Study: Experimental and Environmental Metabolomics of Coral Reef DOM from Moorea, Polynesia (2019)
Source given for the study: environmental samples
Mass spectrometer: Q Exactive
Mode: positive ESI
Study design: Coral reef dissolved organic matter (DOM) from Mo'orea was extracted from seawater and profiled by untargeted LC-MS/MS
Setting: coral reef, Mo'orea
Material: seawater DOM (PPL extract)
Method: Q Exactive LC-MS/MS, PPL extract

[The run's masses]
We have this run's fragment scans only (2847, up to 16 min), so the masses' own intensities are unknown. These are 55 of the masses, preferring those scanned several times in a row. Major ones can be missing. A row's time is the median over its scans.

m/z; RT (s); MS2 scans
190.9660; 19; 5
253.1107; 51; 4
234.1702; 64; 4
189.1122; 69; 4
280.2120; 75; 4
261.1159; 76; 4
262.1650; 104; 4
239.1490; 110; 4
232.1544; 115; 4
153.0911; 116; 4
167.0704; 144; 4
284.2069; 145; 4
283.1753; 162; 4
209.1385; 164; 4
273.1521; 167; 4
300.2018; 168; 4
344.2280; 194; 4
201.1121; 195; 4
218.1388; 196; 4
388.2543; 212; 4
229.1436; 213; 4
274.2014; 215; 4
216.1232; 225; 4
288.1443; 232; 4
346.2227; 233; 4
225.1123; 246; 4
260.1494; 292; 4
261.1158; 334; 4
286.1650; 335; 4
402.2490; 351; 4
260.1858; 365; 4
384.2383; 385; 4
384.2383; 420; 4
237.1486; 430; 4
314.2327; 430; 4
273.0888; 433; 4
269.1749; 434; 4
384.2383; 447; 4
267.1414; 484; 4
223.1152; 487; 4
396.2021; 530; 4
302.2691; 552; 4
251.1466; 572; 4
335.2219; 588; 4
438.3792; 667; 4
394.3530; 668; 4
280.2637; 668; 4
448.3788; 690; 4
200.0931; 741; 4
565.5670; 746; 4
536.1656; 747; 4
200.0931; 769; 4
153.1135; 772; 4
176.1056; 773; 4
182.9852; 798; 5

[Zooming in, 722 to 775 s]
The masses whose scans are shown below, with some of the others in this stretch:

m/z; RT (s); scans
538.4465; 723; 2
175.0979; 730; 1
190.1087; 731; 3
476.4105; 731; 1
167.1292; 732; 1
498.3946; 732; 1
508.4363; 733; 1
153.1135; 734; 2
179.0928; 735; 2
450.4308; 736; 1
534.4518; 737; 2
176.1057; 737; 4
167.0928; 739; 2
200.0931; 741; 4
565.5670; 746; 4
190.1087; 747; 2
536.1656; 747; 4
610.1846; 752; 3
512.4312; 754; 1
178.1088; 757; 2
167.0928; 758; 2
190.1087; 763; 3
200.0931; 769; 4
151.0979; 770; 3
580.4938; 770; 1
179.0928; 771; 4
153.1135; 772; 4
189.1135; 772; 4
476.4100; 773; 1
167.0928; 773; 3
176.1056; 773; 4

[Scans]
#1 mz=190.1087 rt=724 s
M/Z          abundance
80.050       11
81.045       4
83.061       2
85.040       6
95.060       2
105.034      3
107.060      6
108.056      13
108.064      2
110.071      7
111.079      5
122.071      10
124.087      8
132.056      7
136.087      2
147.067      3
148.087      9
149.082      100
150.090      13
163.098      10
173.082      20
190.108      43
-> Ion formula C9H12N5+; adduct and structure open.
Fragment ions:
80.050 C5H6N+
81.045 C4H5N2+
107.060 C6H7N2+
108.056 C5H6N3+
110.071 C5H8N3+
122.071 C6H8N3+
124.087 C6H10N3+
132.056 C7H6N3+
148.087 C8H10N3+
149.082 C7H9N4+
150.090 C7H10N4+•
163.098 C8H11N4+
173.082 C9H9N4+
190.108 C9H12N5+ precursor

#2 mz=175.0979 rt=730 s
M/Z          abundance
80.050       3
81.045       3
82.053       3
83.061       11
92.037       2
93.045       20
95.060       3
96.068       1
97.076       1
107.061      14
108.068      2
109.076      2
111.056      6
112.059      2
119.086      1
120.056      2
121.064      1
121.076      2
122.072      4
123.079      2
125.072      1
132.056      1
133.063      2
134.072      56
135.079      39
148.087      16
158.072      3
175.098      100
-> Ion formula C9H11N4+; adduct and structure open.
Fragment ions:
80.050 C5H6N+
81.045 C4H5N2+
83.061 C4H7N2+
93.045 C5H5N2+
95.060 C5H7N2+
107.061 C6H7N2+
122.072 C6H8N3+
134.072 C7H8N3+
148.087 C8H10N3+
158.072 C9H8N3+
175.098 C9H11N4+ precursor

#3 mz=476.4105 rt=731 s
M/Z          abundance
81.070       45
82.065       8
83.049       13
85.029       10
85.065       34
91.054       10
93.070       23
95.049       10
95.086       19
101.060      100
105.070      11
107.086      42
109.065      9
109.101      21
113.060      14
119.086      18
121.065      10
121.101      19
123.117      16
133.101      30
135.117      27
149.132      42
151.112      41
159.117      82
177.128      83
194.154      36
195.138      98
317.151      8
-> Ion formula probably C30H54NO3+.
Fragment ions:
81.070 C6H9+
82.065 C5H8N+
83.049 C5H7O+
85.029 C4H5O2+
85.065 C5H9O+
91.054 C7H7+
93.070 C7H9+
95.049 C6H7O+
95.086 C7H11+
101.060 C5H9O2+
105.070 C8H9+
107.086 C8H11+
109.065 C7H9O+
109.101 C8H13+
113.060 C6H9O2+
119.086 C9H11+
121.065 C8H9O+
123.117 C9H15+
135.117 C10H15+
149.132 C11H17+
151.112 C10H15O+
159.117 C12H15+
177.128 C12H17O+
194.154 C12H20NO+
195.138 C12H19O2+

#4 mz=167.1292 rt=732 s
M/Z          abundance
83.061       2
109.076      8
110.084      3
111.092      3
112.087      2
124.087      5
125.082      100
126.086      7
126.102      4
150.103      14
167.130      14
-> C8H15N4+; most likely C8H14N4 as [M+H]+. No structure assigned.
Fragment ions:
109.076 C6H9N2+
124.087 C6H10N3+
125.082 C5H9N4+
150.103 C8H12N3+
167.130 C8H15N4+ precursor

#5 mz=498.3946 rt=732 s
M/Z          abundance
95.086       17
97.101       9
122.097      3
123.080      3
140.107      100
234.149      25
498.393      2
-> Ion formula C32H52NO3+; adduct and structure open.
Fragment ions:
95.086 C7H11+
97.101 C7H13+
140.107 C8H14NO+
234.149 C14H20NO2+
498.393 C32H52NO3+ precursor

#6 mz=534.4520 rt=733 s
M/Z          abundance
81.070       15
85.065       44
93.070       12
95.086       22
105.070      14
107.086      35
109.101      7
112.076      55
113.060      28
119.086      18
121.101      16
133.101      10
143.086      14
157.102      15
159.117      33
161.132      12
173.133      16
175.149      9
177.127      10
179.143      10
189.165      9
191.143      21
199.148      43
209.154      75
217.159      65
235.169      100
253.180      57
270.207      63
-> Ion formula C33H60NO4+; adduct and structure open.
Fragment ions:
81.070 C6H9+
85.065 C5H9O+
93.070 C7H9+
95.086 C7H11+
105.070 C8H9+
107.086 C8H11+
109.101 C8H13+
113.060 C6H9O2+
119.086 C9H11+
143.086 C11H11+
157.102 C12H13+
159.117 C12H15+
161.132 C12H17+
173.133 C13H17+
175.149 C13H19+
177.127 C12H17O+
179.143 C12H19O+
189.165 C14H21+
191.143 C13H19O+
199.148 C15H19+
209.154 C13H21O2+
217.159 C15H21O+
235.169 C15H23O2+
253.180 C15H25O3+
270.207 C15H28NO3+

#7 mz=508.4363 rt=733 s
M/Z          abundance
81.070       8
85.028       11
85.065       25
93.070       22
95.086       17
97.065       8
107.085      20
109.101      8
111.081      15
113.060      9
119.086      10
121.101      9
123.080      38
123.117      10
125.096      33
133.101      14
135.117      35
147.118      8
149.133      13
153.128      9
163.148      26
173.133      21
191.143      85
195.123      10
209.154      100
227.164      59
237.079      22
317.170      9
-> Ion formula C31H58NO4+; adduct and structure open.
Fragment ions:
81.070 C6H9+
85.028 C4H5O2+
85.065 C5H9O+
93.070 C7H9+
95.086 C7H11+
97.065 C6H9O+
107.085 C8H11+
109.101 C8H13+
111.081 C7H11O+
113.060 C6H9O2+
119.086 C9H11+
123.117 C9H15+
125.096 C8H13O+
135.117 C10H15+
147.118 C11H15+
149.133 C11H17+
153.128 C10H17O+
163.148 C12H19+
173.133 C13H17+
191.143 C13H19O+
209.154 C13H21O2+
227.164 C13H23O3+

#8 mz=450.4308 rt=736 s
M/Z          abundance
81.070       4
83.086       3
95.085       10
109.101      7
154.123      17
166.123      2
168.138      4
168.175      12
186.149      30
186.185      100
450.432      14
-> Ion formula C29H56NO2+; adduct and structure open.
Fragment ions:
95.085 C7H11+
109.101 C8H13+
154.123 C9H16NO+
168.138 C10H18NO+
168.175 C11H22N+
186.149 C10H20NO2+
186.185 C11H24NO+
450.432 C29H56NO2+ precursor

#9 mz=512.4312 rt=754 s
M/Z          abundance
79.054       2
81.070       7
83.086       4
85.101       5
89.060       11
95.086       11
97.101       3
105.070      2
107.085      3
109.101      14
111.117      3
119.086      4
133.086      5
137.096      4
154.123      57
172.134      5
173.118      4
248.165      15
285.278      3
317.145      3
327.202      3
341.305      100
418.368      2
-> Ion formula probably C30H58NO5+. Another ion of the same compound would help confirm this.
Fragment ions:
81.070 C6H9+
83.086 C6H11+
85.101 C6H13+
95.086 C7H11+
109.101 C8H13+
154.123 C9H16NO+
172.134 C9H18NO2+
248.165 C15H22NO2+
341.305 C21H41O3+

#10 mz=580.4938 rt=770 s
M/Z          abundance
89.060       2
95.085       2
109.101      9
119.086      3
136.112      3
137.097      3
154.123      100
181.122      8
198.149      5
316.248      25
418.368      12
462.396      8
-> C35H66NO5+; most likely C35H65NO5 as [M+H]+. No structure assigned.
Candidates for C35H65NO5 [M+H]+, with the chance of each:
CCCCCCCCC=CCCCCCCCC(=O)NCC1(CC(=O)OCCOCCOCCCC)CCCCC1 (in silico), p=17%
other, p=83%
Fragment ions:
109.101 C8H13+
154.123 C9H16NO+
181.122 C11H17O2+
198.149 C11H20NO2+
316.248 C17H34NO4+
418.368 C27H48NO2+
462.396 C29H52NO3+

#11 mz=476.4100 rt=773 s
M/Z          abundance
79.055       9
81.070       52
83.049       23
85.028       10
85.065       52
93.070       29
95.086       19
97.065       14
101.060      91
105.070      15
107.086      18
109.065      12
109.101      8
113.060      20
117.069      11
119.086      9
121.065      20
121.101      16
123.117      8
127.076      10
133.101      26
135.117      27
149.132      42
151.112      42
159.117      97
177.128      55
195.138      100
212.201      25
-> Ion formula probably C30H54NO3+.
Fragment ions:
79.055 C6H7+
81.070 C6H9+
83.049 C5H7O+
85.028 C4H5O2+
85.065 C5H9O+
93.070 C7H9+
95.086 C7H11+
97.065 C6H9O+
101.060 C5H9O2+
105.070 C8H9+
107.086 C8H11+
109.065 C7H9O+
109.101 C8H13+
113.060 C6H9O2+
117.069 C9H9+
119.086 C9H11+
121.065 C8H9O+
123.117 C9H15+
127.076 C7H11O2+
135.117 C10H15+
149.132 C11H17+
151.112 C10H15O+
159.117 C12H15+
177.128 C12H17O+
195.138 C12H19O2+
212.201 C13H26NO+

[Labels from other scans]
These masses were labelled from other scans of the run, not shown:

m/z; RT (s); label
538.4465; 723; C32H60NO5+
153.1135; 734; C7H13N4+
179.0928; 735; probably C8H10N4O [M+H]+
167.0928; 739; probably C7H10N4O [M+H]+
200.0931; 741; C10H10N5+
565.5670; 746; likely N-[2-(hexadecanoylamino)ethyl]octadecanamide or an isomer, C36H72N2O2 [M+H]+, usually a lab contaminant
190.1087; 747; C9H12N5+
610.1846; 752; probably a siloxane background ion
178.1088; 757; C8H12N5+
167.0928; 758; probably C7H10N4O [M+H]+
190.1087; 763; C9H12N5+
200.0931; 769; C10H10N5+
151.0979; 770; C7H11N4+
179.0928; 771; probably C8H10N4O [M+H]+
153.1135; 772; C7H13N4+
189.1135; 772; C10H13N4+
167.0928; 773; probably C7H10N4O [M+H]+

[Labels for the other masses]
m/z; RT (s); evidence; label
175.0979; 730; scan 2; C9H11N4+
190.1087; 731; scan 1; C9H12N5+
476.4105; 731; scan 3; tentatively C30H54NO3+
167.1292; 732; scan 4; probably C8H14N4 [M+H]+
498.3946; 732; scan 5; C32H52NO3+
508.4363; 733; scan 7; C31H58NO4+
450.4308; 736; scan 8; C29H56NO2+
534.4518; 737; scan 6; C33H60NO4+
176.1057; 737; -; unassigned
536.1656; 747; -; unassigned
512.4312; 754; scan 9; tentatively C30H58NO5+
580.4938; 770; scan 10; probably C35H65NO5 [M+H]+
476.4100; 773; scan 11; tentatively C30H54NO3+
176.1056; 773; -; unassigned